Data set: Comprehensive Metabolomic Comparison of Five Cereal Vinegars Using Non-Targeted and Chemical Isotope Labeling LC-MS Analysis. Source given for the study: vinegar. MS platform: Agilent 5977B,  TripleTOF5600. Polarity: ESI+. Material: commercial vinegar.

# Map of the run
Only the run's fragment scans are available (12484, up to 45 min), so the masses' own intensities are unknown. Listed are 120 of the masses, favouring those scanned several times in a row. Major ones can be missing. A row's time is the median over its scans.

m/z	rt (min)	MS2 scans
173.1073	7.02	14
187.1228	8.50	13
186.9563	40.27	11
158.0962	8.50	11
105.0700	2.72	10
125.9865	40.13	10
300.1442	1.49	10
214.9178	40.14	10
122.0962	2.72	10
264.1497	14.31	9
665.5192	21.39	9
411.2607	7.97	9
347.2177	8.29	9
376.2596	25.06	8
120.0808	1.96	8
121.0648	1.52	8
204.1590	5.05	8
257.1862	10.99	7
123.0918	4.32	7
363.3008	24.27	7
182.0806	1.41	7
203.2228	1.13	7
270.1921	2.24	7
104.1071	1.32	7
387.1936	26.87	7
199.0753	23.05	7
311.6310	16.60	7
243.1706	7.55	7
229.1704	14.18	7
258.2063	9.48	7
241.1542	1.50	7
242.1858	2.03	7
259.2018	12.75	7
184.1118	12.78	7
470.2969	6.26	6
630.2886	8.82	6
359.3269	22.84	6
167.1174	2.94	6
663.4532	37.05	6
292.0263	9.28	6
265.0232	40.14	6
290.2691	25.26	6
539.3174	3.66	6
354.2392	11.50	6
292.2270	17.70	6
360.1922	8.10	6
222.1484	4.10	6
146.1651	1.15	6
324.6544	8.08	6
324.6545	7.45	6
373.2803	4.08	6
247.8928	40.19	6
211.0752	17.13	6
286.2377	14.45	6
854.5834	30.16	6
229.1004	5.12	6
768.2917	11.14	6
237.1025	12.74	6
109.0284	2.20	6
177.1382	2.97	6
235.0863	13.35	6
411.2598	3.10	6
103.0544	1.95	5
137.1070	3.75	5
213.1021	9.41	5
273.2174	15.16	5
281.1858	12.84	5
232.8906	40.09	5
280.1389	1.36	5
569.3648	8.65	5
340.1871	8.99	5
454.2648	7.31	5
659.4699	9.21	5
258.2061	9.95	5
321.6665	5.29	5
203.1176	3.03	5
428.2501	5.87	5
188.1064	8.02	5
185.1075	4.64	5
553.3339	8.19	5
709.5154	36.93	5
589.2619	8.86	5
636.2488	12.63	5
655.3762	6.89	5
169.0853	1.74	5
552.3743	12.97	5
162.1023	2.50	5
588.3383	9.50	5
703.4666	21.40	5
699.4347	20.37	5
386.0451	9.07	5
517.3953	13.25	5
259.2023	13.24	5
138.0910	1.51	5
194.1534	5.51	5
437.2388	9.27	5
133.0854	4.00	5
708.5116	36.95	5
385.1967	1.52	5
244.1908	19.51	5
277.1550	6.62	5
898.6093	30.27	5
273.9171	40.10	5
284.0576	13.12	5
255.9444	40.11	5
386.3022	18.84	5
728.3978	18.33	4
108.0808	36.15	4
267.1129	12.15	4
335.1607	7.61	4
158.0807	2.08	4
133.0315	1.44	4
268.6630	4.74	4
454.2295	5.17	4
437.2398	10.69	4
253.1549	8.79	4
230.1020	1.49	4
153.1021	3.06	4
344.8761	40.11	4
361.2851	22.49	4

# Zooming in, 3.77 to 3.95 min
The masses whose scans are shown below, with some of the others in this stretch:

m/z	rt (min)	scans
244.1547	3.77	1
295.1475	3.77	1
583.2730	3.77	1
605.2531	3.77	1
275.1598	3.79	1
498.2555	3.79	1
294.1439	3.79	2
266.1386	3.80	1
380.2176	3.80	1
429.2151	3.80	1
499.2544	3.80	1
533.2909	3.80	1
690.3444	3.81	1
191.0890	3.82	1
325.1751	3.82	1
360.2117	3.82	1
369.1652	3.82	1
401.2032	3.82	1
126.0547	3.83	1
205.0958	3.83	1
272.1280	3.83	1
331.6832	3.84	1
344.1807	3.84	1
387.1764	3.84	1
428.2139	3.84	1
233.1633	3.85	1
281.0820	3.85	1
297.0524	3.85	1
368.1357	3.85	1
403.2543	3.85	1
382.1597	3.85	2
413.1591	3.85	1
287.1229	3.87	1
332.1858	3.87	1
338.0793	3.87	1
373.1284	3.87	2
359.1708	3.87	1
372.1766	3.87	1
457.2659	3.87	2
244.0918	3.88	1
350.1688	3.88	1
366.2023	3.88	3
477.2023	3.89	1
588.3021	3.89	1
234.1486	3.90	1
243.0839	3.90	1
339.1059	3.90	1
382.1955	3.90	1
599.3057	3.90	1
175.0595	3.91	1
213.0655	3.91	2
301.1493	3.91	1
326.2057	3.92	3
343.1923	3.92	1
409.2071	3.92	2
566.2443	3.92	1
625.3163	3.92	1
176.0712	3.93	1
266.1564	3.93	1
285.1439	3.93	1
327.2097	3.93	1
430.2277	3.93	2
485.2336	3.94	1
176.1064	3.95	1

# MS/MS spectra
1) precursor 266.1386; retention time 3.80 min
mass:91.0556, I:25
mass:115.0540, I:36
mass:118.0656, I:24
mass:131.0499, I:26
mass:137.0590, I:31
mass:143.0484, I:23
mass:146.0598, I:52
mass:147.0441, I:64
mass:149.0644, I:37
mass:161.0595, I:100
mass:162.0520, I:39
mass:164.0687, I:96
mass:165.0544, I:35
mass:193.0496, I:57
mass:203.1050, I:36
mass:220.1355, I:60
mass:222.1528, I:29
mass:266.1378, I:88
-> Composition C14H20NO4+; not identified further. Confidence 1.00.
Peaks: 266.1378: C14H20NO4+ (precursor); 193.0496: C10H9O4+ loss of C4H11N; 165.0544: C9H9O3+; 161.0595: C10H9O2+; 147.0441: C9H7O2+; 146.0598: C9H8NO+; 143.0484: C10H7O+; 137.0590: C8H9O2+; 131.0499: C9H7O+; 118.0656: C8H8N+; 115.0540: C9H7+

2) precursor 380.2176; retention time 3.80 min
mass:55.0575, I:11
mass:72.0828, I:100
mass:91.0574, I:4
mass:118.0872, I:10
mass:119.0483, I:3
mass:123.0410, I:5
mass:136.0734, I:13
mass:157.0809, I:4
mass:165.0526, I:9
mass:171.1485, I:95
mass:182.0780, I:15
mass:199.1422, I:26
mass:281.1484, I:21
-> Composition C19H30N3O5+; not identified further. Confidence 1.00. Likely class: Polypeptides.
Peaks: 281.1484: C14H21N2O4+ loss of C5H9NO; 182.0780: C4H12N3O5+; 171.1485: C9H19N2O+; 123.0410: C2H7N2O4+; 118.0872: C5H12NO2+

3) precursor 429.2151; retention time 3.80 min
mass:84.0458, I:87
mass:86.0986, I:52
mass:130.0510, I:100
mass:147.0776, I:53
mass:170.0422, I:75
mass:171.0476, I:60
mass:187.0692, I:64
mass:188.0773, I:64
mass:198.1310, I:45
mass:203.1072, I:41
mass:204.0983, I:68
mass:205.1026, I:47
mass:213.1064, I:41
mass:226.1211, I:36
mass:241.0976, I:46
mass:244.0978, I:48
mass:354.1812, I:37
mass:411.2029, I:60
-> Best ion formula, uncertain: C18H30N5O7+. What was isolated is the M+1 isotope of that ion. Confidence 0.56.

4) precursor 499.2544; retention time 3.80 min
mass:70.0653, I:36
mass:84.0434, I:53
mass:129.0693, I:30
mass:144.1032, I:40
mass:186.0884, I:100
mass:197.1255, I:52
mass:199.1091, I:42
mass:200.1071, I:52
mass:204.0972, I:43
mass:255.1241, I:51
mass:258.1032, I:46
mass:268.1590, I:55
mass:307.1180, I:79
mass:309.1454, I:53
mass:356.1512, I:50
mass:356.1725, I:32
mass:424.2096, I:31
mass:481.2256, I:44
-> By mass alone: 144.1032 C7H14NO2+, 70.0653 C4H8N+. Commonly read as 70.0653 (proline immonium), though other structures fit.

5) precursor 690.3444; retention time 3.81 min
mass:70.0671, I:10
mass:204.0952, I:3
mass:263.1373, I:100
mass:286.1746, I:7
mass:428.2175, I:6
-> Best ion formula, uncertain: C32H48N7O10+. Confidence 0.62.
Peaks: 428.2175: C23H30N3O5+

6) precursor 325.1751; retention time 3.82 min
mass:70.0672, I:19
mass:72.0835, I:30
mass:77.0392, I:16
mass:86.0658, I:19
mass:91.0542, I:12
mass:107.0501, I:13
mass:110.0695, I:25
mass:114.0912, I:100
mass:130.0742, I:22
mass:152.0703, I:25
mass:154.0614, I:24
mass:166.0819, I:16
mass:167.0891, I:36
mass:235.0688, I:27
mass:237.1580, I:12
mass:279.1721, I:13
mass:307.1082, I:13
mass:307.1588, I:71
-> By mass alone: 107.0501 C7H7O+, 91.0542 C7H7+, 77.0392 C6H5+.

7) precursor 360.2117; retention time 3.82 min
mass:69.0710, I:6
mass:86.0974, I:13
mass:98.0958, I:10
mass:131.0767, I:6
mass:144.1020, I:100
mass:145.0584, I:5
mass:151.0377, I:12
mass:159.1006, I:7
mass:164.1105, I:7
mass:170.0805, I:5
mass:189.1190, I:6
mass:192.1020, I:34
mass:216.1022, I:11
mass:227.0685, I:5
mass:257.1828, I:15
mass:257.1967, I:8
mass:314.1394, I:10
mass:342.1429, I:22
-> By mass alone: 98.0958 C6H12N+, 86.0974 C5H12N+, 69.0710 C5H9+.

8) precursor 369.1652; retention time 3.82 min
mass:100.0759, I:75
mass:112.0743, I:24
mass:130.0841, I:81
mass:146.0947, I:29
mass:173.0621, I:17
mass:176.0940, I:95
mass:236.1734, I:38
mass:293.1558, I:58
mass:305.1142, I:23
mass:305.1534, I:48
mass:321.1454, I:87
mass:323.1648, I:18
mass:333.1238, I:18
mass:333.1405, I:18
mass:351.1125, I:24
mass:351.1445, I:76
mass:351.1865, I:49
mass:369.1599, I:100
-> No annotation.

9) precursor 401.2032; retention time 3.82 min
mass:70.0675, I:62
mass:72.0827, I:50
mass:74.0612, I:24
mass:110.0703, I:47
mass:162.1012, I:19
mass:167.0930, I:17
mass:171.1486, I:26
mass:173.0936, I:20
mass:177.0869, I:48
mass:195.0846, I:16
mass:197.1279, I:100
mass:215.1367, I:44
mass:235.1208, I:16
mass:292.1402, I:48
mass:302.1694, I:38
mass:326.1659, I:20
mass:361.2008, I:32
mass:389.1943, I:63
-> Ion C17H29N4O7+, likely [M+H]+ of C17H28N4O7; structure open. Confidence 0.79. Likely class: Polypeptides. This scan alone may not settle the call.
Peaks: 302.1694: C13H24N3O5+ loss of C4H5NO2; 292.1402: C12H22NO7+; 197.1279: C10H17N2O2+; 177.0869: C6H13N2O4+; 173.0936: C10H11N3+•; 171.1486: C9H19N2O+; 167.0930: C7H11N4O+; 110.0703: C5H8N3+; 74.0612: C3H8NO+

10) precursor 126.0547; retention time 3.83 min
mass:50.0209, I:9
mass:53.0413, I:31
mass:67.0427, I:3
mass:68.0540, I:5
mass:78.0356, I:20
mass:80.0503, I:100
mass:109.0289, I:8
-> Ion C6H8NO2+, likely [M+H]+ of C6H7NO2; structure open. Confidence 0.86.
Peaks: 109.0289: C6H5O2+ loss of NH3; 80.0503: C5H6N+ loss of CH2O2

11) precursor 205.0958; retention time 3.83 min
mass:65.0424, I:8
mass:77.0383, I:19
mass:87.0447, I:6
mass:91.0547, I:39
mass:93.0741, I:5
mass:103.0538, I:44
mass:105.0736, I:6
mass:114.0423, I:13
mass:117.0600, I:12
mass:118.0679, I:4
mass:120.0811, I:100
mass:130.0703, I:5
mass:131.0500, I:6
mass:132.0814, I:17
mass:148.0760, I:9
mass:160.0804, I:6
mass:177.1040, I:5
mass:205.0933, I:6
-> Ion C11H13N2O2+, likely [M+H]+ of C11H12N2O2; structure open. Confidence 0.95. Likely class: Carboxylic acids and derivatives.
Peaks: 148.0760: C9H10NO+ loss of C2H3NO; 132.0814: C9H10N+ loss of C2H3NO2; 131.0500: C9H7O+ loss of C2H6N2O; 120.0811: C8H10N+ loss of C3H3NO2; 103.0538: C8H7+; 91.0547: C7H7+; 87.0447: C4H7O2+; 77.0383: C6H5+

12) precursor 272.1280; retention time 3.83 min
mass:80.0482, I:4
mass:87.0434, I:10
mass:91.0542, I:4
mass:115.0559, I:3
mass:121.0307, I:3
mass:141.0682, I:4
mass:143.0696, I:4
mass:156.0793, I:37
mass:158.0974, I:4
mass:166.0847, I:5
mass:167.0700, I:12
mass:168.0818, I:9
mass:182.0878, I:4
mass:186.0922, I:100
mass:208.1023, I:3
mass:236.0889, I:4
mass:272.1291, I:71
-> Composition C16H18NO3+; not identified further. Confidence 1.00.
Peaks: 272.1291: C16H18NO3+ (precursor); 186.0922: C12H12NO+ loss of C4H6O2; 168.0818: C12H10N+; 167.0700: C9H11O3+; 143.0696: C7H11O3+; 91.0542: C7H7+; 87.0434: C4H7O2+

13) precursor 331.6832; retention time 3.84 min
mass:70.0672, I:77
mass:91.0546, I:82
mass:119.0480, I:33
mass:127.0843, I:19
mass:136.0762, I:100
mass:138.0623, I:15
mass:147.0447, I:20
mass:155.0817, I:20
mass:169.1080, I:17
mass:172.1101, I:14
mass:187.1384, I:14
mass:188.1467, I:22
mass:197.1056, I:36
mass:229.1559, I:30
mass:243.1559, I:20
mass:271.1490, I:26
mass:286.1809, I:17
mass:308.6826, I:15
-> By mass alone: 91.0546 C7H7+. Commonly read as 91.0546 (benzyl or tropylium), though other structures fit.

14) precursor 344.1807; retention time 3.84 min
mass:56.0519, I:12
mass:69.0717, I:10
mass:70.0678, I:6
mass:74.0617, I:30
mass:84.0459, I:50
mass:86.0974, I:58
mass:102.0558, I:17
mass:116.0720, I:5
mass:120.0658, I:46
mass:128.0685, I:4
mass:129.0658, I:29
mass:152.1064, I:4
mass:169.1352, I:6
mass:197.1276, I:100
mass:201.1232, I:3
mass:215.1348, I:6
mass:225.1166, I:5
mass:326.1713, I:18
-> Composition C15H26N3O6+; not identified further. Confidence 1.00.
Peaks: 326.1713: C15H24N3O5+ loss of H2O; 197.1276: C10H17N2O2+; 152.1064: C9H14NO+; 129.0658: C5H9N2O2+; 120.0658: C4H10NO3+; 102.0558: C4H8NO2+; 86.0974: C5H12N+

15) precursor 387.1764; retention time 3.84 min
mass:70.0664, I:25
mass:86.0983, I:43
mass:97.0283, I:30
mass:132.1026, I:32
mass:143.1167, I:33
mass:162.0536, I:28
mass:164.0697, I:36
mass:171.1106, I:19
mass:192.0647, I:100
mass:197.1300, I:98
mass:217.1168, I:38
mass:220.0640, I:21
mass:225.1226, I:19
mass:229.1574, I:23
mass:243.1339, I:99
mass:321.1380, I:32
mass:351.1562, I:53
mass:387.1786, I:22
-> Best ion formula, uncertain: C17H27N2O8+. Confidence 0.64.
Peaks: 387.1786: C17H27N2O8+ (precursor); 351.1562: C17H23N2O6+ loss of 2 H2O; 243.1339: C11H19N2O4+; 229.1574: C16H21O+; 225.1226: C11H17N2O3+; 217.1168: C9H17N2O4+; 197.1300: C10H17N2O2+; 192.0647: C10H10NO3+; 164.0697: C9H10NO2+; 143.1167: C7H15N2O+; 132.1026: C6H14NO2+; 97.0283: C5H5O2+

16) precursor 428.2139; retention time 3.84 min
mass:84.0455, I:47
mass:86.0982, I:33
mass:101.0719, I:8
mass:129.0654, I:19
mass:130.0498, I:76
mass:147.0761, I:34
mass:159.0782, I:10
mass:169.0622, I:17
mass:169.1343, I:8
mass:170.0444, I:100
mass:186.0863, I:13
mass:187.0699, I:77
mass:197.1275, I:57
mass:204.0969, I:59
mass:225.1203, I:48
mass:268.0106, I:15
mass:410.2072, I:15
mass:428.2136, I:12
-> Ion C18H30N5O7+, likely [M+H]+ of C18H29N5O7; structure open. Confidence 0.98. Likely class: Polypeptides.
Peaks: 428.2136: C18H30N5O7+ (precursor); 225.1203: C6H17N4O5+; 204.0969: C7H14N3O4+; 197.1275: C10H17N2O2+; 187.0699: C5H9N5O3+•; 186.0863: C7H12N3O3+; 170.0444: C7H8NO4+; 169.1343: C9H17N2O+; 169.0622: C10H7N3+•; 147.0761: C5H11N2O3+; 130.0498: C5H8NO3+; 129.0654: C5H9N2O2+; 101.0719: C4H9N2O+; 84.0455: C4H6NO+

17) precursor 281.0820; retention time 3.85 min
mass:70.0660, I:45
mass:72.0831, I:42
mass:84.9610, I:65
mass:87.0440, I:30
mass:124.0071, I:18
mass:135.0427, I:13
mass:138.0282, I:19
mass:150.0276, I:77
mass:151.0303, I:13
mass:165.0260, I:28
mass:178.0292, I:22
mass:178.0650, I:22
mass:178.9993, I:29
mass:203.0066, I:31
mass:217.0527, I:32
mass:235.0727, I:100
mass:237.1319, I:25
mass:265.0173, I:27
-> By mass alone: 87.0440 C4H7O2+, 70.0660 C4H8N+. Commonly read as 70.0660 (proline immonium), though other structures fit.

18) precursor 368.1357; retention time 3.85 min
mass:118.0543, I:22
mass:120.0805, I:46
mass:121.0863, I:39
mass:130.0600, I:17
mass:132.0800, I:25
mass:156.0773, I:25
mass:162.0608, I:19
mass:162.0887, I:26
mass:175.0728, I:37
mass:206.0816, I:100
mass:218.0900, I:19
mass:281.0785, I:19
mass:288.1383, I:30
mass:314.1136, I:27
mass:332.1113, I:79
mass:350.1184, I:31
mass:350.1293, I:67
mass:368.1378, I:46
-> Precursor loses C6H10O5 to 206.0816. By mass alone: 121.0863 C5H13O3+, 120.0805 C8H10N+. Commonly read as 120.0805 (phenylalanine immonium), though other structures fit.

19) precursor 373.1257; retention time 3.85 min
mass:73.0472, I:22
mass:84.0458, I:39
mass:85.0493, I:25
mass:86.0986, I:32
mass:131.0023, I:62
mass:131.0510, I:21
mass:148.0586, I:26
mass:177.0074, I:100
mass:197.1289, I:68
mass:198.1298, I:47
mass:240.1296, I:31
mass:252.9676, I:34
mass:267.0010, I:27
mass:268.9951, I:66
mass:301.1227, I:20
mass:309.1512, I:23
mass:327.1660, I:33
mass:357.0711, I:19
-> No confident match or formula.

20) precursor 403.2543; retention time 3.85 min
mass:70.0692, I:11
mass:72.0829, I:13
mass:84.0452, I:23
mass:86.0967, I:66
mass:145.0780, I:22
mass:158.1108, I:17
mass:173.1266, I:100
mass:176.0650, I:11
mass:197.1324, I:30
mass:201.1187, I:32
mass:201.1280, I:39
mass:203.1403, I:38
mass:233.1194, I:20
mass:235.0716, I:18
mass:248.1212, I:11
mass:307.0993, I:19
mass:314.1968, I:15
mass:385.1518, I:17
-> Best ion formula, uncertain: C18H35N4O6+.

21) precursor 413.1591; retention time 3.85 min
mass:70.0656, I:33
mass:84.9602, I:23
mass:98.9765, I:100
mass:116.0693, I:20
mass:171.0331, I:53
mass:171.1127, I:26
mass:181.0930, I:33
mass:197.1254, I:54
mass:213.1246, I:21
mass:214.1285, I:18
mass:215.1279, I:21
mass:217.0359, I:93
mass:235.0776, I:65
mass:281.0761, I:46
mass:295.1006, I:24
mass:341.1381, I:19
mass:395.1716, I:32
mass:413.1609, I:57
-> By mass alone: 70.0656 C4H8N+. Commonly read as 70.0656 (proline immonium), though other structures fit.

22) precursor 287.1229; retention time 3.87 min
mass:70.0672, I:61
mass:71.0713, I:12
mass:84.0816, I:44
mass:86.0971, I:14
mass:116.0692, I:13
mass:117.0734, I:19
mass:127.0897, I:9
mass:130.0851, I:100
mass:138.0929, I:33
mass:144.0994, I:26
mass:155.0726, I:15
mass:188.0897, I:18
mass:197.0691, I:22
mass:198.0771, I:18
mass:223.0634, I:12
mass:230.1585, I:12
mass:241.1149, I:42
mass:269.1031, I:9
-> Composition C12H19N2O6+; not identified further. This scan alone may not settle the call.

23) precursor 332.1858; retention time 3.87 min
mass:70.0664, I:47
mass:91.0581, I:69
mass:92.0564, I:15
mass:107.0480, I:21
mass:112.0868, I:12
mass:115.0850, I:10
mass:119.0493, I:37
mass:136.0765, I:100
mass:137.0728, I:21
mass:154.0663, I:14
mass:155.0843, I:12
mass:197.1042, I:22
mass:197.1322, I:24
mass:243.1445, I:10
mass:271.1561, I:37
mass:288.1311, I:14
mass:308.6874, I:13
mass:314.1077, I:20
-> Best ion formula, uncertain: C19H26NO4+. Confidence 0.88.
Peaks: 271.1561: C17H21NO2+•; 197.1322: C15H17+; 197.1042: C10H15NO3+•; 154.0663: C11H8N+; 136.0765: C8H10NO+; 119.0493: C8H7O+; 107.0480: C7H7O+; 70.0664: C4H8N+

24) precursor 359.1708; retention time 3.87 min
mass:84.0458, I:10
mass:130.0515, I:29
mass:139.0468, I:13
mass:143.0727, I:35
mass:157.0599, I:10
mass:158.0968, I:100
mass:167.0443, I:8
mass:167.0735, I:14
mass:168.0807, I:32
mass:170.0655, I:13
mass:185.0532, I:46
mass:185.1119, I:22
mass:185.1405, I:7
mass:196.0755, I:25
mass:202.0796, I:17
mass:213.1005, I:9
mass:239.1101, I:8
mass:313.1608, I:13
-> Ion C18H23N4O4+, likely [M+H]+ of C18H22N4O4; structure open. Confidence 0.93.
Peaks: 196.0755: C13H10NO+; 185.1405: C8H17N4O+; 168.0807: C12H10N+; 167.0735: C12H9N+•; 167.0443: C7H7N2O3+; 158.0968: C11H12N+; 157.0599: C6H9N2O3+; 143.0727: C10H9N+•; 130.0515: C8H6N2+•
Ranked candidates for C18H22N4O4 [M+H]+: CC1NC(C(=O)NC(CCC(N)=O)C(=O)O)Cc2c1[nH]c1ccccc21 (in silico), p=0.18; none of these, p=0.82

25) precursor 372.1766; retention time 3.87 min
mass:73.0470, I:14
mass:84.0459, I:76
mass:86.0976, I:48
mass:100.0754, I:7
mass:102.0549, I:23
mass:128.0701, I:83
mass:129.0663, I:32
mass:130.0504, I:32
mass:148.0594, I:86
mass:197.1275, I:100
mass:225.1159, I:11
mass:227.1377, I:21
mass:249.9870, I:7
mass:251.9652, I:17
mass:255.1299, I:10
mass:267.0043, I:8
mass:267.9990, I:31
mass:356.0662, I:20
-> Ion C16H26N3O7+, likely [M+H]+ of C16H25N3O7; structure open. Confidence 0.85.
Peaks: 227.1377: C11H19N2O3+; 225.1159: C15H15NO+•; 197.1275: C10H17N2O2+; 148.0594: C5H10NO4+; 130.0504: C5H8NO3+; 129.0663: C5H9N2O2+; 128.0701: C6H10NO2+; 102.0549: C4H8NO2+; 100.0754: C5H10NO+; 86.0976: C5H12N+

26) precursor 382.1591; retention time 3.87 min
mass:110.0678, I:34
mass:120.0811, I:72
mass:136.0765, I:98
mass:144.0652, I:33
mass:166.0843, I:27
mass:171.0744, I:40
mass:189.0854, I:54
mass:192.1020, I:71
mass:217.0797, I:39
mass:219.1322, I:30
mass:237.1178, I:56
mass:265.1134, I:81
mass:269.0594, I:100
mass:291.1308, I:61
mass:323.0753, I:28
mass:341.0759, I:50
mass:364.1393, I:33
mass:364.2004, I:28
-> By mass alone: 144.0652 C6H10NO3+, 136.0765 C8H10NO+, 120.0811 C8H10N+. Commonly read as 136.0765 (tyrosine immonium), 120.0811 (phenylalanine immonium), though other structures fit.

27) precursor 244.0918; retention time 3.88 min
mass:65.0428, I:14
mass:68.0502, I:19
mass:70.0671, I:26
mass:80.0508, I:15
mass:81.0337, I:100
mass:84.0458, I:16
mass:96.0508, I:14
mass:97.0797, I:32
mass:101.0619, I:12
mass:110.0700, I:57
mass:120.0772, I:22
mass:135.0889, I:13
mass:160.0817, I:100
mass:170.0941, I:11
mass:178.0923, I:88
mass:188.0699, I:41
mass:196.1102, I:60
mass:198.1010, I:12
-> By mass alone: 68.0502 C4H6N+.

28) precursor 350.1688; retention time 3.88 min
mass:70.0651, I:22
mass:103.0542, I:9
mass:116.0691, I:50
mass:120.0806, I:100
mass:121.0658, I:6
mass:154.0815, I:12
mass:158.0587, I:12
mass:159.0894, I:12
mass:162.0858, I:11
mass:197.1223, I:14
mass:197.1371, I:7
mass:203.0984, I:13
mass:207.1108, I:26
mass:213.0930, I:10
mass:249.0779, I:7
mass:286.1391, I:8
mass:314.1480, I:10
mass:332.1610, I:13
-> Best ion formula, uncertain: C17H24N3O5+. This scan alone may not settle the call. Confidence 0.74.
Peaks: 332.1610: C17H22N3O4+ loss of H2O; 314.1480: C17H20N3O3+ loss of 2 H2O; 286.1391: C12H20N3O5+ loss of C5H4; 154.0815: C3H12N3O4+; 121.0658: C8H9O+; 120.0806: C8H10N+; 103.0542: C8H7+; 70.0651: C4H8N+
Ranked candidates for C17H23N3O5 [M+H]+: Phe-Ser-Pro, NC(Cc1ccccc1)C(=O)NC(CO)C(=O)N1CCCC1C(=O)O, p=0.10; none of these, p=0.90

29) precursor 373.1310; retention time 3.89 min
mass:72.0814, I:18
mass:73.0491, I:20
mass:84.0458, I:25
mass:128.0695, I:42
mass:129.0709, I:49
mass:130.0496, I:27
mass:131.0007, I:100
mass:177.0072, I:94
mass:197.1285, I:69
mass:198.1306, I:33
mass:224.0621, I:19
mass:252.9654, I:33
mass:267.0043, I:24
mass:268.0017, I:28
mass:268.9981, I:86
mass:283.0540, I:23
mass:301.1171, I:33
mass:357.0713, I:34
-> By mass alone: 130.0496 C5H8NO3+, 129.0709 C10H9+, 72.0814 C4H10N+.

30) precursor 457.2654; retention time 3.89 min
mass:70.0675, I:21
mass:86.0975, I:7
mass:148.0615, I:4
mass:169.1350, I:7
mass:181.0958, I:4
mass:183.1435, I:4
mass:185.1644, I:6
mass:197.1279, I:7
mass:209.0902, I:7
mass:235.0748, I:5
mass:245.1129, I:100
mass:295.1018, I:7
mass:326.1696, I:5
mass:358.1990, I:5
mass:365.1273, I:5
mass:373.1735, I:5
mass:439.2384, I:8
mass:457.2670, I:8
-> Ion C21H37N4O7+, likely [M+H]+ of C21H36N4O7; structure open. Confidence 0.94.
Peaks: 457.2670: C21H37N4O7+ (precursor); 373.1735: C15H25N4O7+ loss of C6H12; 358.1990: C16H28N3O6+ loss of C5H9NO; 326.1696: C15H24N3O5+; 245.1129: C10H17N2O5+; 235.0748: C16H11O2+; 197.1279: C10H17N2O2+; 185.1644: C10H21N2O+; 181.0958: C9H13N2O2+; 148.0615: C5H10NO4+; 86.0975: C5H12N+

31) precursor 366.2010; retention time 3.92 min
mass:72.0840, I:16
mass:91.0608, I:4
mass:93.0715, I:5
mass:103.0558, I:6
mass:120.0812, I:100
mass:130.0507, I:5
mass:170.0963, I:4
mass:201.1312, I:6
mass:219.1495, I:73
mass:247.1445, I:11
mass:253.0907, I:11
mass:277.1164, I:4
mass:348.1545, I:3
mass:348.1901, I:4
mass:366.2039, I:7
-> Ion C18H28N3O5+, likely [M+H]+ of C18H27N3O5; structure open. Confidence 0.97. Likely class: Polypeptides.
Peaks: 366.2039: C18H28N3O5+ (precursor); 348.1901: C18H26N3O4+ loss of H2O; 247.1445: C14H19N2O2+; 219.1495: C13H19N2O+; 130.0507: C5H8NO3+; 120.0812: C8H10N+
Ranked candidates for C18H27N3O5 [M+H]+: Phe-Val-Thr, CC(C)C(NC(=O)C(N)Cc1ccccc1)C(=O)NC(C(=O)O)C(C)O, p=0.21; Val-Phe-Thr, CC(C)C(N)C(=O)NC(Cc1ccccc1)C(=O)NC(C(=O)O)C(C)O, p=0.06; none of these, p=0.73

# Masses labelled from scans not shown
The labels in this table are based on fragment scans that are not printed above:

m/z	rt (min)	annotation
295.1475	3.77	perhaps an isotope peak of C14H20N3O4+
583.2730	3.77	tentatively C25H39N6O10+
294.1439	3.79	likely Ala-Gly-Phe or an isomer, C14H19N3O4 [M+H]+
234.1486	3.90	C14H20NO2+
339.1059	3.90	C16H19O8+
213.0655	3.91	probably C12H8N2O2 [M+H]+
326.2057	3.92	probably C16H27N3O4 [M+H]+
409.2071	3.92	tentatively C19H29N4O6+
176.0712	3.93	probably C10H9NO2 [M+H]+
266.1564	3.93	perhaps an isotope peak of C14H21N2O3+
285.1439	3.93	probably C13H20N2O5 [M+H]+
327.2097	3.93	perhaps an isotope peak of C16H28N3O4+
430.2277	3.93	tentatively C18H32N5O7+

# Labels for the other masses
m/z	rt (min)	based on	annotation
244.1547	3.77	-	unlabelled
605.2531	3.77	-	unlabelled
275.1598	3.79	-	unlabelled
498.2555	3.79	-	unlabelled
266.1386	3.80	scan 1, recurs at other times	C14H20NO4+ (perhaps background, or a peak's tail)
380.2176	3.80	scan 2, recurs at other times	C19H30N3O5+ (perhaps background, or a peak's tail)
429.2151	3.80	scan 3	perhaps an isotope peak of C18H30N5O7+
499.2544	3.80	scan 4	unlabelled
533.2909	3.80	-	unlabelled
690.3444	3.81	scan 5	tentatively C32H48N7O10+
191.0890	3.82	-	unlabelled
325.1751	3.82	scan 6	unlabelled
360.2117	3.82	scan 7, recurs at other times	unlabelled (perhaps background, or a peak's tail)
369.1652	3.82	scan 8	unlabelled
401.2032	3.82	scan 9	probably C17H28N4O7 [M+H]+
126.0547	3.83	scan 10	probably C6H7NO2 [M+H]+
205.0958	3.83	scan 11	probably C11H12N2O2 [M+H]+
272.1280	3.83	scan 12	C16H18NO3+
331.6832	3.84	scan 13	unlabelled
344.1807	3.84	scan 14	C15H26N3O6+
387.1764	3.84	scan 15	tentatively C17H27N2O8+
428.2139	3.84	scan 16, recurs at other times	probably C18H29N5O7 [M+H]+ (perhaps background, or a peak's tail)
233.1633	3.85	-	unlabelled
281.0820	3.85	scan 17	unlabelled
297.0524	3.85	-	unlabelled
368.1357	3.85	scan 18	unlabelled
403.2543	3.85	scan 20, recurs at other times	tentatively C18H35N4O6+ (perhaps background, or a peak's tail)
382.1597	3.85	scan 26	unlabelled
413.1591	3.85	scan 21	unlabelled
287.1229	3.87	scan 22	probably C12H19N2O6+
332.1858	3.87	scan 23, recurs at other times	tentatively C19H26NO4+ (perhaps background, or a peak's tail)
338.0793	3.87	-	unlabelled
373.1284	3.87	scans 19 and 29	unlabelled
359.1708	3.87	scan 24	probably C18H22N4O4 [M+H]+
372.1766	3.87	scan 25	probably C16H25N3O7 [M+H]+
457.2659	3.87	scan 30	probably C21H36N4O7 [M+H]+
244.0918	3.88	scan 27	unlabelled
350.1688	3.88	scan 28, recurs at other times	tentatively C17H24N3O5+ (perhaps background, or a peak's tail)
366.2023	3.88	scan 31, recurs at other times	probably C18H27N3O5 [M+H]+ (perhaps background, or a peak's tail)
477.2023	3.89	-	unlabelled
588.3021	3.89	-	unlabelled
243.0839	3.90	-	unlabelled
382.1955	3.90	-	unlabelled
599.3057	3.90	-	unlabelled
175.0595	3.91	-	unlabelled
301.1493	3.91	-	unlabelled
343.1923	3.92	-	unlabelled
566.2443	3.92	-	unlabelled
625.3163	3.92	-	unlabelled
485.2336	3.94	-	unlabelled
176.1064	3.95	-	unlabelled